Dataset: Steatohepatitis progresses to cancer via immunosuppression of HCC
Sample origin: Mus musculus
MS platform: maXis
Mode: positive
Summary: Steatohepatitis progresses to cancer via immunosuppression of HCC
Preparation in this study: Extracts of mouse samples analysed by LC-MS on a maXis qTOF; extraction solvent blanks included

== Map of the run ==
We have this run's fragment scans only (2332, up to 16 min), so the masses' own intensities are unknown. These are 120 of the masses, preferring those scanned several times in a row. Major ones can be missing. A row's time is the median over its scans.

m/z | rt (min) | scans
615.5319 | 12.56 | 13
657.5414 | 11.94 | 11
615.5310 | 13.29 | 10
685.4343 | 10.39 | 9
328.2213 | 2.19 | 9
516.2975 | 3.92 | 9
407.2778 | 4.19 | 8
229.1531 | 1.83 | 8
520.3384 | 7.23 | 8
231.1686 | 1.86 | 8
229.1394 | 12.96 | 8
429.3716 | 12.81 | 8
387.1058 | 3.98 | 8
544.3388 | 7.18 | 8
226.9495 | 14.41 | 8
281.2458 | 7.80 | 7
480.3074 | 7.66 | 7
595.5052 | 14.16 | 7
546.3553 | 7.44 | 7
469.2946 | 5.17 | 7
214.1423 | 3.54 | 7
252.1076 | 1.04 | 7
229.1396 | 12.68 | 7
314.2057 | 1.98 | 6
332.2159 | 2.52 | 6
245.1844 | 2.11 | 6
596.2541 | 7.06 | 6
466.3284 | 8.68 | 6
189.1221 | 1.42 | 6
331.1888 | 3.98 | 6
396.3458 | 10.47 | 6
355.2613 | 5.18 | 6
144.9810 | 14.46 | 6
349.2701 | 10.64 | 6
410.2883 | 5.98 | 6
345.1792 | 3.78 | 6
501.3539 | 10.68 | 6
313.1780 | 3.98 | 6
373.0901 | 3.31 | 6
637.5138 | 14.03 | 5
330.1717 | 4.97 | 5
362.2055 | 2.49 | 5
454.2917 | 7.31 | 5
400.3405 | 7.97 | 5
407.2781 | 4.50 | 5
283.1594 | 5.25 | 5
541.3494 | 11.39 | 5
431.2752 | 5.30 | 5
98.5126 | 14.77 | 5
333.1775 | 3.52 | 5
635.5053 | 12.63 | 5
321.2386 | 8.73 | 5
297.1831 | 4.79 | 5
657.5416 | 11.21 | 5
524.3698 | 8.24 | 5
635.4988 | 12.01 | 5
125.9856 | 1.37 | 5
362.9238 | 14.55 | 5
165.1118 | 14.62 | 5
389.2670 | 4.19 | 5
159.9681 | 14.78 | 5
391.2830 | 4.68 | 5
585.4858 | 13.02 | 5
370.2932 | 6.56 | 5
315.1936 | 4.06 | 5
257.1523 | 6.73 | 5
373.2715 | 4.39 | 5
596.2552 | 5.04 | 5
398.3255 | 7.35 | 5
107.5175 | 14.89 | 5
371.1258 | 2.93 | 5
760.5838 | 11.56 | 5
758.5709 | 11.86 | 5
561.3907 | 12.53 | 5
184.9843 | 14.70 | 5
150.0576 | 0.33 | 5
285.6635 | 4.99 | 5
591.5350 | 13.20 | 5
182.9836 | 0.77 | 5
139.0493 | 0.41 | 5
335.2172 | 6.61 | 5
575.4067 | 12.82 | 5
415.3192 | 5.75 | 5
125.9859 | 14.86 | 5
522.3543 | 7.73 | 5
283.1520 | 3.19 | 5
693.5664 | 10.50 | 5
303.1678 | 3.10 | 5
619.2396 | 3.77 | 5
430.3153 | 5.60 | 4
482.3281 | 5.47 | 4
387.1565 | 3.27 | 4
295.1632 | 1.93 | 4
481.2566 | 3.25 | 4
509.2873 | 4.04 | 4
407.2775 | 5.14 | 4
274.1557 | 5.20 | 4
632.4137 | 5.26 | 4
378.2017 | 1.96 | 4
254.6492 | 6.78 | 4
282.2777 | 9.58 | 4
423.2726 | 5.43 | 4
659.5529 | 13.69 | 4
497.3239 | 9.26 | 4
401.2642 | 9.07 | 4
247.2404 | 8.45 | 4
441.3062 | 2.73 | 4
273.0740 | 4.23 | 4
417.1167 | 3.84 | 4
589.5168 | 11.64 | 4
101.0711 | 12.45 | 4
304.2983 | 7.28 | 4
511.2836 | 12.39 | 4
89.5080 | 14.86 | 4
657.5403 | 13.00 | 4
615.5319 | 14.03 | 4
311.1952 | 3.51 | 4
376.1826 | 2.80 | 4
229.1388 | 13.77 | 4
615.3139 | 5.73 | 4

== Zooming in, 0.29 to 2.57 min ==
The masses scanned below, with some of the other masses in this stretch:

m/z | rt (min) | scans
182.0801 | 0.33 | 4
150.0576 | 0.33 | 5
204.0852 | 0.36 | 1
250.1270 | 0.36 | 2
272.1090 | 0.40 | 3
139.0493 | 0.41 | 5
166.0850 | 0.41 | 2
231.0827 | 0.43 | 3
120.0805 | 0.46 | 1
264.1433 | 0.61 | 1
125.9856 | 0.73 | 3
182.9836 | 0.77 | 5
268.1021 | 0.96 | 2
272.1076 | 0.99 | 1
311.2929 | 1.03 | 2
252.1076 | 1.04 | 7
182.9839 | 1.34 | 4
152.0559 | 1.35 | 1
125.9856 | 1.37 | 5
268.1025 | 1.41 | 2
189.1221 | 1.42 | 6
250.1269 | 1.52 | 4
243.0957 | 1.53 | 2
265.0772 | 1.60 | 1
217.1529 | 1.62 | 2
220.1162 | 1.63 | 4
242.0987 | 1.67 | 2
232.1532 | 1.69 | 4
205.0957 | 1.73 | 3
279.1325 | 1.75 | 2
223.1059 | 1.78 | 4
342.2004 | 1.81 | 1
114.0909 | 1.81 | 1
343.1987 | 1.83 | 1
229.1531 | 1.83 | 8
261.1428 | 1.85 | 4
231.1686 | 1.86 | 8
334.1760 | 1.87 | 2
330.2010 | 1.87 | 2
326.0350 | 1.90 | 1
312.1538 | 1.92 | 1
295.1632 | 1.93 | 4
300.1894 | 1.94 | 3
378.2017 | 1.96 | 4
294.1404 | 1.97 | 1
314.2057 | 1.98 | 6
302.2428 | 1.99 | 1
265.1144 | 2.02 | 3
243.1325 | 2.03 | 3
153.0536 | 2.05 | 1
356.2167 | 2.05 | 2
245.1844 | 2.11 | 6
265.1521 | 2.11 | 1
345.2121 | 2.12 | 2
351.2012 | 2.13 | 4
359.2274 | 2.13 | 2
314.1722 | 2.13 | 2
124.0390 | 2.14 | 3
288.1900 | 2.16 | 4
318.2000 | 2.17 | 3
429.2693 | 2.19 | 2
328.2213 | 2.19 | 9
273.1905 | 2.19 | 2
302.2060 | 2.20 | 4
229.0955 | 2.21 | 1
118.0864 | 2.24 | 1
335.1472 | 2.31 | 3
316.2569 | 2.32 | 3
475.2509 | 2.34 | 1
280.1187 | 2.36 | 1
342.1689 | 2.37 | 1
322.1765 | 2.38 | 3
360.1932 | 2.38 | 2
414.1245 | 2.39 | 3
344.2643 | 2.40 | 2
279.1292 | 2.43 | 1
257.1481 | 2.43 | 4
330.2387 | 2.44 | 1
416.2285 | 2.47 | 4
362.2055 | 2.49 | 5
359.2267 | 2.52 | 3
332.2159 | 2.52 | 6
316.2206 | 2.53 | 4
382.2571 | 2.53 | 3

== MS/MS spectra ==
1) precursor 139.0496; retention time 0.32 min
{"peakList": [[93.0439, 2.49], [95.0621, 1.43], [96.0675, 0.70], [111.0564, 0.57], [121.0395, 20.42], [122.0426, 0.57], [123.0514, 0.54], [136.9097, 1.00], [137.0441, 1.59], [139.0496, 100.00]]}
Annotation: Fragment formulas: 121.0395 C6H5N2O+, 93.0439 C5H5N2+. Likely formula C6H6N2O2 ([M+H]+, ion C6H7N2O2+). Confidence 0.98.
Ranked candidates for C6H6N2O2 [M+H]+: Urocanic acid, O=C(O)C=Cc1cnc[nH]1 0.48 | 2-aminonicotinic acid, Nc1ncccc1C(=O)O 0.05 | 4-aminonicotinic acid, Nc1ccncc1C(=O)O 0.03 | not listed 0.44

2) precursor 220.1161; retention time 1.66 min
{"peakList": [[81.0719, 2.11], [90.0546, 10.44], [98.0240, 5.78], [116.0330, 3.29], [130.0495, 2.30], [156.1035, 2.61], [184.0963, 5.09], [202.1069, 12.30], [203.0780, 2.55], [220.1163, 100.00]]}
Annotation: Assigned ions: 202.1069 C9H16NO4+, 184.0963 C9H14NO3+, 130.0495 C5H8NO3+, 116.0330 C4H6NO3+, 98.0240 C4H4NO2+, 90.0546 C3H8NO2+. Composition C9H18NO5+; not identified further. Confidence 0.99.
Ranked candidates for C9H17NO5 [M+H]+: pantothenic acid, CC(C)(CO)C(O)C(=O)NCCC(=O)O 0.35 | Hyacinthacine c4, CC1C(O)C(O)C2C(O)C(O)C(CO)N12 0.06 | 2-[(2,4-dihydroxy-3,3-dimethylbutanoyl)amino]propanoic acid, CC(NC(=O)C(O)C(C)(C)CO)C(=O)O 0.03 | not listed 0.56

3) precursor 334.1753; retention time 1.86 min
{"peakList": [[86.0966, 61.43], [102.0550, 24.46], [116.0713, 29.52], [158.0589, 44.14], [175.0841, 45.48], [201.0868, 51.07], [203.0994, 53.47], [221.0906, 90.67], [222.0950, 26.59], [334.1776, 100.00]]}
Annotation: Small ions: 102.0550 C4H8NO2+, 86.0966 C5H12N+. Possible markers: 86.0966 (leucine or isoleucine immonium). Formula: undetermined. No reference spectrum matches.

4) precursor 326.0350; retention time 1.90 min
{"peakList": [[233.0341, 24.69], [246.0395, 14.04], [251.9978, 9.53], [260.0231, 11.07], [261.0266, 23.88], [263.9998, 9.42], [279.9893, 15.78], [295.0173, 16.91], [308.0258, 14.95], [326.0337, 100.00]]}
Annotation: Neutral losses: H2O to 308.0258. [M+H]+ of C11H11N5O3S2; best candidate, uncertain: Urothion, CSc1c(C(O)CO)sc2nc3nc(N)[nH]c(=O)c3nc12. This scan alone may not settle the call. Confidence 0.57.
Ranked candidates for C11H11N5O3S2 [M+H]+: Urothion, CSc1c(C(O)CO)sc2nc3nc(N)[nH]c(=O)c3nc12 0.57 | not listed 0.43

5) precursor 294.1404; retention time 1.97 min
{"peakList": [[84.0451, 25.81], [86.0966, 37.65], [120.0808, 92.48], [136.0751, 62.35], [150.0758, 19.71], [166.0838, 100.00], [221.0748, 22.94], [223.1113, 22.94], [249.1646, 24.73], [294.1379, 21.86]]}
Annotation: Best ion formula, uncertain: C12H21N3NaO4+. Another ion of the same compound would help confirm this. Confidence 0.61.

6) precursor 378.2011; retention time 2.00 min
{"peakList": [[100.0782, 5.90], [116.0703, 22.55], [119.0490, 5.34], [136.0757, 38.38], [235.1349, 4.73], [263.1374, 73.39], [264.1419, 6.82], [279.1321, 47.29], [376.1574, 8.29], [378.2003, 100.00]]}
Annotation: Assigned ions: 279.1321 C14H19N2O4+, 263.1374 C14H19N2O3+, 136.0757 C8H10NO+, 119.0490 C8H7O+, 116.0703 C5H10NO2+. Likely formula C19H27N3O5 ([M+H]+, ion C19H28N3O5+). Confidence 0.94. Likely class: Carboxylic acids and derivatives.
Ranked candidates for C19H27N3O5 [M+H]+: Val-Tyr-Pro, CC(C)C(N)C(=O)NC(Cc1ccc(O)cc1)C(=O)N1CCCC1C(=O)O 0.13 | Tyr-Val-Pro, CC(C)C(NC(=O)C(N)Cc1ccc(O)cc1)C(=O)N1CCCC1C(=O)O 0.04 | not listed 0.83

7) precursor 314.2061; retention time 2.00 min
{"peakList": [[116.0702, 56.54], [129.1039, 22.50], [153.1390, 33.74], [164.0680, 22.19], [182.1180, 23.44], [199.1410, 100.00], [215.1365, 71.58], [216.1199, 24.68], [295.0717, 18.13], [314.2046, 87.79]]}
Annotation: Best ion formula, uncertain: C15H28N3O4+. This scan alone may not settle the call.

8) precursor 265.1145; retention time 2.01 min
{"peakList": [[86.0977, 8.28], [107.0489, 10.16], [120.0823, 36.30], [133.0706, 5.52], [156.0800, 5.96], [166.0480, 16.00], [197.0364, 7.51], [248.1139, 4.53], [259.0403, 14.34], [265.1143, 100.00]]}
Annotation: Formula: undetermined. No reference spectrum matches.

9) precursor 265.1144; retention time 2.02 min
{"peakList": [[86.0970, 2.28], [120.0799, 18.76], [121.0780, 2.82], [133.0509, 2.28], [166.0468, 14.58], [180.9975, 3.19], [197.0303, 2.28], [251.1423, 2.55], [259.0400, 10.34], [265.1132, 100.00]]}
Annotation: Small ions: 120.0799 C8H10N+, 86.0970 C5H12N+. Possible markers: 120.0799 (phenylalanine immonium). Formula: undetermined. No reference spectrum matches.

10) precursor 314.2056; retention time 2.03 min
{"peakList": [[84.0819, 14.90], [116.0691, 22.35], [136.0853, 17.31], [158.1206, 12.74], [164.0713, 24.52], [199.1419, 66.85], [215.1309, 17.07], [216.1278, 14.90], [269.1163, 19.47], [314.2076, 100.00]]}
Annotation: Composition C15H28N3O4+; not identified further. This scan alone may not settle the call.

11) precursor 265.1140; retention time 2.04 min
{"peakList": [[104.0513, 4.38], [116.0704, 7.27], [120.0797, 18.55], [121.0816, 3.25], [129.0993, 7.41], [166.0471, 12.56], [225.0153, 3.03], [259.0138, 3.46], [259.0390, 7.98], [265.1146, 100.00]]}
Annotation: Best ion formula, uncertain: C11H18N2NaO4+. Another ion of the same compound would help confirm this.

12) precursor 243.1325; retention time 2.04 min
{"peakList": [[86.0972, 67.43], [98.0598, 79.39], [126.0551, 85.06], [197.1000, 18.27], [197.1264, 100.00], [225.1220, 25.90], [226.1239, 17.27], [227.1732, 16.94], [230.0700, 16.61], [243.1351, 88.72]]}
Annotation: Neutral losses: H2O to 225.1220, CH2O2 to 197.1264. Tentative formulas, best first: C11H19N2O4+ 0.91. The first would be C11H18N2O4 as [M+H]+. Under C11H19N2O4+: peaks explained: 225.1220 C11H17N2O3+, 197.1264 C10H17N2O2+, 126.0551 C6H8NO2+, 98.0598 C5H8NO+, 86.0972 C5H12N+. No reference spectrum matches.

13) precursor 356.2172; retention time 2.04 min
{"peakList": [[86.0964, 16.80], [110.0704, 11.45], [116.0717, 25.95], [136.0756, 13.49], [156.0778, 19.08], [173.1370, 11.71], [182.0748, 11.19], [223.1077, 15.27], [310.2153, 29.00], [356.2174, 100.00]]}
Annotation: Best ion formula, uncertain: C17H30N3O5+. This scan alone may not settle the call.

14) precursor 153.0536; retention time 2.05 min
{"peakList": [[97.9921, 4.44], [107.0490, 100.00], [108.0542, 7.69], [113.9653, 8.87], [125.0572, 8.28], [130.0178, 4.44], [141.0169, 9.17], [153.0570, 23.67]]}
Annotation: Neutral losses: CH2O2 to 107.0490. Tentative formulas, best first: C8H9O3+ 0.87. The first would be C8H8O3 as [M+H]+. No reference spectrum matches.

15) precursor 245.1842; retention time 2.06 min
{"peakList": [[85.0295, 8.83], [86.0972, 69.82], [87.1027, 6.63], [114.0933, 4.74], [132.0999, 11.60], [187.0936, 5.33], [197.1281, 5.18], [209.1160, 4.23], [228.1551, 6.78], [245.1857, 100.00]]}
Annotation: Likely formula C12H24N2O3 ([M+H]+, ion C12H25N2O3+). Confidence 0.80. Likely class: Carboxylic acids and derivatives. This scan alone may not settle the call.

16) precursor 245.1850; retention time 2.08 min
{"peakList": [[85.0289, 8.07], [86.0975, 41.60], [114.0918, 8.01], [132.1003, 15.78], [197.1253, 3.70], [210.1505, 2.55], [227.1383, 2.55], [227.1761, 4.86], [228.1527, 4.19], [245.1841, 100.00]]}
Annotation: Best ion formula, uncertain: C12H25N2O3+. This scan alone may not settle the call.

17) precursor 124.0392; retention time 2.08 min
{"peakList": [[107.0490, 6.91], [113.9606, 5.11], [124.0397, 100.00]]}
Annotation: Best ion formula, uncertain: C6H6NO2+. This scan alone may not settle the call.

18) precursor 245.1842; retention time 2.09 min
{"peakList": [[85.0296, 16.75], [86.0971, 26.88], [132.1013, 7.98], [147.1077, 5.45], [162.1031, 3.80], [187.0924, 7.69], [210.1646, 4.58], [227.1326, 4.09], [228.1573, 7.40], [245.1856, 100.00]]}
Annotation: Neutral losses: NH3 to 228.1573. Fragments: 228.1573 C12H22NO3+, 132.1013 C6H14NO2+, 86.0971 C5H12N+. Best ion formula, uncertain: C12H25N2O3+.

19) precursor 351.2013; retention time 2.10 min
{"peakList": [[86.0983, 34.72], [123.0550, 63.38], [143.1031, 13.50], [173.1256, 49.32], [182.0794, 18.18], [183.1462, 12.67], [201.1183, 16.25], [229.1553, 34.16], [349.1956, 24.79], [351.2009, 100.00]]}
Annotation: Best ion formula, uncertain: C17H27N4O4+. This scan alone may not settle the call.

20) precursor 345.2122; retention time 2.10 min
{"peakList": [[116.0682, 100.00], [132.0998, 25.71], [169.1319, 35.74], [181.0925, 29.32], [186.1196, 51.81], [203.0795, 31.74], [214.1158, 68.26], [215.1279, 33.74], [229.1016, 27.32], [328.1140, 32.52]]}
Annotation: Best ion formula, uncertain: C15H29N4O5+. This scan alone may not settle the call. Confidence 0.79.
Ranked candidates for C15H28N4O5 [M+H]+: Asn-Val-Leu, CC(C)CC(NC(=O)C(NC(=O)C(N)CC(N)=O)C(C)C)C(=O)O 0.12 | Asn-Val-Ile, CCC(C)C(NC(=O)C(NC(=O)C(N)CC(N)=O)C(C)C)C(=O)O 0.06 | not listed 0.82

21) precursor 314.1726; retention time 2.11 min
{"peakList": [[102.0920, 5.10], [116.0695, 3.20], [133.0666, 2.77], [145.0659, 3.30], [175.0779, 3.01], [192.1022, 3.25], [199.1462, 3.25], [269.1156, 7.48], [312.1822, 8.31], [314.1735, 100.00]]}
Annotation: Neutral losses: C2H7N to 269.1156. Small ions: 116.0695 C5H10NO2+, 102.0920 C5H12NO+. Formula: undetermined. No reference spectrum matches.

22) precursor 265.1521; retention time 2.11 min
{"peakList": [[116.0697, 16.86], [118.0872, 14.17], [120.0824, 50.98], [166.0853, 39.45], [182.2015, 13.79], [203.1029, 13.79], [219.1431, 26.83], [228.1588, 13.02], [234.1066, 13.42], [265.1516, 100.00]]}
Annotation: Composition C14H21N2O3+; not identified further. This scan alone may not settle the call.

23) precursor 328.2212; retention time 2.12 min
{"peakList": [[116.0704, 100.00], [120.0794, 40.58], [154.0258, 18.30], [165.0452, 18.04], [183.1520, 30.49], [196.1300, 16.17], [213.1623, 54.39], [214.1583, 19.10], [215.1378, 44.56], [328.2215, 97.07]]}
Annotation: Assigned product ions: 215.1378 C10H19N2O3+, 214.1583 C15H20N+, 120.0794 C8H10N+, 116.0704 C5H10NO2+. Likely formula C16H29N3O4 ([M+H]+, ion C16H30N3O4+). Confidence 0.77.
Ranked candidates for C16H29N3O4 [M+H]+: Ile-Val-Pro, CCC(C)C(N)C(=O)NC(C(=O)N1CCCC1C(=O)O)C(C)C 0.15 | Leu-Val-Pro, CC(C)CC(N)C(=O)NC(C(=O)N1CCCC1C(=O)O)C(C)C 0.09 | Val-Leu-Pro, CC(C)CC(NC(=O)C(N)C(C)C)C(=O)N1CCCC1C(=O)O 0.05 | not listed 0.71

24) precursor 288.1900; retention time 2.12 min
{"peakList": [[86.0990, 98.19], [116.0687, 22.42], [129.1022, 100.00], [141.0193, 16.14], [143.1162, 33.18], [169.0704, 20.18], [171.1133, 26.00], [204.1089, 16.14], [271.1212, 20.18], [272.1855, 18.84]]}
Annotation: Fragment formulas: 143.1162 C7H15N2O+, 129.1022 C6H13N2O+, 116.0687 C5H10NO2+. Best ion formula, uncertain: C13H26N3O4+.

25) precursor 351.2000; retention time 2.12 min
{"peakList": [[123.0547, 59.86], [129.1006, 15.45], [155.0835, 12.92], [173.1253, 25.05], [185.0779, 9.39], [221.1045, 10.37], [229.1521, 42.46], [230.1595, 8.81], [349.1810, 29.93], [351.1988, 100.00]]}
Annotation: Best ion formula, uncertain: C17H27N4O4+. This scan alone may not settle the call. Confidence 0.59.

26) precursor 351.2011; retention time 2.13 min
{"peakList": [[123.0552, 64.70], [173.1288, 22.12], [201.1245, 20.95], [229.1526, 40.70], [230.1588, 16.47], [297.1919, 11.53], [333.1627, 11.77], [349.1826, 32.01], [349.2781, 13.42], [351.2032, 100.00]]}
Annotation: Likely formula C17H26N4O4 ([M+H]+, ion C17H27N4O4+). This scan alone may not settle the call. Confidence 0.71.

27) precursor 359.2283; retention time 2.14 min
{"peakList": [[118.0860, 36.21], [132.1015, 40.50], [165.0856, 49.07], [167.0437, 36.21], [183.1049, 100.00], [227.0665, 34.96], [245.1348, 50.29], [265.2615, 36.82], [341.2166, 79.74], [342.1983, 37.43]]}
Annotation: Neutral losses: H2O to 341.2166. Small ions: 118.0860 C5H12NO2+. Formula: undetermined. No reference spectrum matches.

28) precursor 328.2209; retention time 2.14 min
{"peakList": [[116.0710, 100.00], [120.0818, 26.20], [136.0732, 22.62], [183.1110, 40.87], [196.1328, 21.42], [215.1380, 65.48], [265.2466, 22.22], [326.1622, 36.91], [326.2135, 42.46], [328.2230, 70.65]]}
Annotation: Composition C16H30N3O4+; not identified further. This scan alone may not settle the call.

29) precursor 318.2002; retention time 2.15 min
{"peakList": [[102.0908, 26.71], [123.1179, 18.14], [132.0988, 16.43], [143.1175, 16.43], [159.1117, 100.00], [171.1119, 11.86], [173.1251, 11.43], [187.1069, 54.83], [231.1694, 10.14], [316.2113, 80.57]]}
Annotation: Assigned ions: 187.1069 C8H15N2O3+, 159.1117 C7H15N2O2+, 143.1175 C7H15N2O+, 102.0908 C5H12NO+. Best ion formula, uncertain: C14H28N3O5+. Confidence 0.72. Likely class: Carboxylic acids and derivatives.

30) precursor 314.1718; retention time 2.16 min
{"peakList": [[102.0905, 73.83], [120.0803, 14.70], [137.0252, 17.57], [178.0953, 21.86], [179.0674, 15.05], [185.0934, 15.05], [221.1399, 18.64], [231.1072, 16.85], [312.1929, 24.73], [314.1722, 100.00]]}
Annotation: Small ions: 120.0803 C8H10N+. Possible markers: 120.0803 (phenylalanine immonium). Formula: undetermined. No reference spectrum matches.

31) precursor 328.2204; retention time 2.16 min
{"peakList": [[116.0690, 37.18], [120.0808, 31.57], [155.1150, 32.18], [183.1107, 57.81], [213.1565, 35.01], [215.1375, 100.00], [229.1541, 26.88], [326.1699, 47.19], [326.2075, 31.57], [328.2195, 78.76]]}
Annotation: Composition C16H30N3O4+; not identified further. This scan alone may not settle the call.

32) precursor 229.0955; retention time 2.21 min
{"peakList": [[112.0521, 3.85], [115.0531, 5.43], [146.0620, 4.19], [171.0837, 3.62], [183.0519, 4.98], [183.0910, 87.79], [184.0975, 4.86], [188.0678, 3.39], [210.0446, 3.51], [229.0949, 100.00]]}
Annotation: Neutral losses: CH2O2 to 183.0910. [M+H]+ of C13H12N2O2; best candidate, uncertain: CC1=NC(C(=O)O)Cc2c1[nH]c1ccccc21. This scan alone may not settle the call. Confidence 0.56.
Ranked candidates for C13H12N2O2 [M+H]+: CC1=NC(C(=O)O)Cc2c1[nH]c1ccccc21 0.56 | not listed 0.44

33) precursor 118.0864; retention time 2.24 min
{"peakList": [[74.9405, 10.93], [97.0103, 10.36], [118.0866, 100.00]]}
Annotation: Best ion formula, uncertain: C5H12NO2+. This scan alone may not settle the call.

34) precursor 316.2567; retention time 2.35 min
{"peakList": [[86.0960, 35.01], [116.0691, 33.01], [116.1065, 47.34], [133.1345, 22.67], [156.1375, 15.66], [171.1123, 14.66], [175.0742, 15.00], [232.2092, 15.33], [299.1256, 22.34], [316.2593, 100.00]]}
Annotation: Small ions: 116.0691 C5H10NO2+, 86.0960 C5H12N+. Possible markers: 86.0960 (leucine or isoleucine immonium). Formula: undetermined. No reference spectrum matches.

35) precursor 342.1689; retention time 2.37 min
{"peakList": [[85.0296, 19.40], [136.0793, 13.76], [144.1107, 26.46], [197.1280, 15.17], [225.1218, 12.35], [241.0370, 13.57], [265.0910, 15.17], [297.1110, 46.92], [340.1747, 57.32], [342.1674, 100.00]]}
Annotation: Neutral losses: C2H7N to 297.1110. Best ion formula, uncertain: C20H24NO4+.

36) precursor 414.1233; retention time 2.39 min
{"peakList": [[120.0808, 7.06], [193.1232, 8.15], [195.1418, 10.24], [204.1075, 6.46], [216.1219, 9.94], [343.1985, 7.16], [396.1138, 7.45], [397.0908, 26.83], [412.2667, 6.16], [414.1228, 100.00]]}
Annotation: Neutral losses: H2O to 396.1138. Small ions: 120.0808 C8H10N+. Possible markers: 120.0808 (phenylalanine immonium). Formula: undetermined. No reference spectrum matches.

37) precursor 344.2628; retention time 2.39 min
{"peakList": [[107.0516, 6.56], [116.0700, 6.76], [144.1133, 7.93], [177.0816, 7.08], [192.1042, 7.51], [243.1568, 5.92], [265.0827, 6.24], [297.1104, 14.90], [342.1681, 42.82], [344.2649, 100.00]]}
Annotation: Small ions: 116.0700 C5H10NO2+. Formula: undetermined. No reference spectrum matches.

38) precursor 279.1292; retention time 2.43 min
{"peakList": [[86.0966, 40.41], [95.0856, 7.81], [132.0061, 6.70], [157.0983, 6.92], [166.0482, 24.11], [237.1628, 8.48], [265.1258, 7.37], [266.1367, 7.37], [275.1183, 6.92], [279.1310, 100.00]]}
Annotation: Likely formula C12H20N2O4 ([M+Na]+, ion C12H20N2NaO4+). Confidence 0.84. Likely class: Carboxylic acids and derivatives. Another ion of the same compound would help confirm this.

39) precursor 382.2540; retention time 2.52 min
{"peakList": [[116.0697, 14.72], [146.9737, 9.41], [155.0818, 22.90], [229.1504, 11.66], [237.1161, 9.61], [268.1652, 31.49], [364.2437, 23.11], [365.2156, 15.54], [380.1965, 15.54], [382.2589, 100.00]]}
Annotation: Neutral losses: H2O to 364.2437. Small ions: 116.0697 C5H10NO2+. Formula: undetermined. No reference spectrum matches.

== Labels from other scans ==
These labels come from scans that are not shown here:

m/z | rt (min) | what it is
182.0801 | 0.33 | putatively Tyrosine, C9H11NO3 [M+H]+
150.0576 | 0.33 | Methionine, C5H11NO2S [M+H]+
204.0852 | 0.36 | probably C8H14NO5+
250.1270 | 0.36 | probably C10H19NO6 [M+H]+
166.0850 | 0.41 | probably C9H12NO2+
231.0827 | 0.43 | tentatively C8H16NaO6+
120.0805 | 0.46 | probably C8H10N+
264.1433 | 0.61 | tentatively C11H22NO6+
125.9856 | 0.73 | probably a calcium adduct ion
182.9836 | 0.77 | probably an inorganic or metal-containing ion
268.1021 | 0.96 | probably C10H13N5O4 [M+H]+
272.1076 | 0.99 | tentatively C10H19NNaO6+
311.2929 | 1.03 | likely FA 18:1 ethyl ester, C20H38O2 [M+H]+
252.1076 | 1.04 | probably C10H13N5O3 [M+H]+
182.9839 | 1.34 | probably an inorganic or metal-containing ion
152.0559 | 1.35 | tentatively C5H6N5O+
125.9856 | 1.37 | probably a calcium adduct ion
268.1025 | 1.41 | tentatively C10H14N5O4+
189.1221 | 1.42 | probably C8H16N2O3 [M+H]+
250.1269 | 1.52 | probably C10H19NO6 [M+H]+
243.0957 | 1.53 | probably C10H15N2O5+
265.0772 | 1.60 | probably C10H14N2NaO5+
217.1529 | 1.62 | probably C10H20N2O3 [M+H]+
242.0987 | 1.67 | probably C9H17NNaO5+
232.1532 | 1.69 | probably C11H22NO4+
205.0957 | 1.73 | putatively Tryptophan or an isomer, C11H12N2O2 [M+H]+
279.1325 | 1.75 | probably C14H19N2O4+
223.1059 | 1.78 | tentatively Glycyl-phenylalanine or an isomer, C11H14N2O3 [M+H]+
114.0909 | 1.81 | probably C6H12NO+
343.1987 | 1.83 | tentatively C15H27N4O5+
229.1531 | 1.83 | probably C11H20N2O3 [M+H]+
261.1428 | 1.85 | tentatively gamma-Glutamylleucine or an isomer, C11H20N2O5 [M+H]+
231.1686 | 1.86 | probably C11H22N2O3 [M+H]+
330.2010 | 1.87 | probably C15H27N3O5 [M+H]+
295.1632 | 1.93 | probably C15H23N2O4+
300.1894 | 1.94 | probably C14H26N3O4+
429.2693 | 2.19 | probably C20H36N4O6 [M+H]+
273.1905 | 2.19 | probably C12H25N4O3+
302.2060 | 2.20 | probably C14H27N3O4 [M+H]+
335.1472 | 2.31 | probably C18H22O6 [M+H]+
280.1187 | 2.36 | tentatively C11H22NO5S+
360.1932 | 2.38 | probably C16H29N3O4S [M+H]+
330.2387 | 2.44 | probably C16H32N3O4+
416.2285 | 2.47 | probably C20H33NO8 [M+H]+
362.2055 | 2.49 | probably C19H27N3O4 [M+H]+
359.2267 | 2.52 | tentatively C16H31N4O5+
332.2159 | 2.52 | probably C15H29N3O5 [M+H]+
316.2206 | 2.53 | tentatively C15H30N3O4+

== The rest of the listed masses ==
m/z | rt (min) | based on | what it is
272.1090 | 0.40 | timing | probably [M+Na]+ of the molecule that gives 250.1270 (C10H19NO6)
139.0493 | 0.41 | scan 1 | probably C6H6N2O2 [M+H]+
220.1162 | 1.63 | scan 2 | C9H18NO5+
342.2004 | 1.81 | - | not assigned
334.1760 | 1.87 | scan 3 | not assigned
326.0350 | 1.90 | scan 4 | tentatively Urothion, C11H11N5O3S2 [M+H]+
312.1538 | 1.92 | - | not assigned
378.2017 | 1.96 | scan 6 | probably C19H27N3O5 [M+H]+
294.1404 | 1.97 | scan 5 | tentatively C12H21N3NaO4+
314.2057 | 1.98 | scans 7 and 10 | tentatively C15H28N3O4+
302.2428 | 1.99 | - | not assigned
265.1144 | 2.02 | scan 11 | tentatively C11H18N2NaO4+
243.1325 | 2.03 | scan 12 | not assigned
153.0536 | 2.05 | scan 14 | not assigned
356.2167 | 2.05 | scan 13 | tentatively C17H30N3O5+
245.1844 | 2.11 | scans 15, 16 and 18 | probably C12H24N2O3 [M+H]+
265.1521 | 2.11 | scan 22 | probably C14H21N2O3+
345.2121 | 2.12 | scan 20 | tentatively C15H29N4O5+
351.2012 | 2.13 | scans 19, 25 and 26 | probably C17H26N4O4 [M+H]+
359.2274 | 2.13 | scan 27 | not assigned
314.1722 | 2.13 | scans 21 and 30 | not assigned
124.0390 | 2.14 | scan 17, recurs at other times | tentatively C6H6NO2+ (perhaps background, or a peak's tail)
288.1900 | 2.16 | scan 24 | tentatively C13H26N3O4+
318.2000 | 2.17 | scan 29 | tentatively C14H28N3O5+
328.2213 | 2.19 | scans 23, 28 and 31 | probably C16H29N3O4 [M+H]+
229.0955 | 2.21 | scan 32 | tentatively CC1=NC(C(=O)O)Cc2c1[nH]c1ccccc21, C13H12N2O2 [M+H]+
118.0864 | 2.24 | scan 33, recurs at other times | tentatively C5H12NO2+ (perhaps background, or a peak's tail)
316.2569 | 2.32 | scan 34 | not assigned
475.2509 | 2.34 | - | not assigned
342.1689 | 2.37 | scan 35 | tentatively C20H24NO4+
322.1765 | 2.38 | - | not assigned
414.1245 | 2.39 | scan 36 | not assigned
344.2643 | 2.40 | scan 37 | not assigned
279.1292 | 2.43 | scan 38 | probably C12H20N2O4 [M+Na]+
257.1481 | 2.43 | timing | probably [M+H]+ of the molecule that gives 279.1292 (C12H20N2O4)
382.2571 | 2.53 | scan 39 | not assigned

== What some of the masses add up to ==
- At 0.36 min, 2 masses probably come from one molecule, C10H19NO6: 250.1270 [M+H]+ and 272.1090 [M+Na]+.
- At 2.43 min, 2 masses probably come from one molecule, C12H20N2O4: 279.1292 [M+Na]+ and 257.1481 [M+H]+.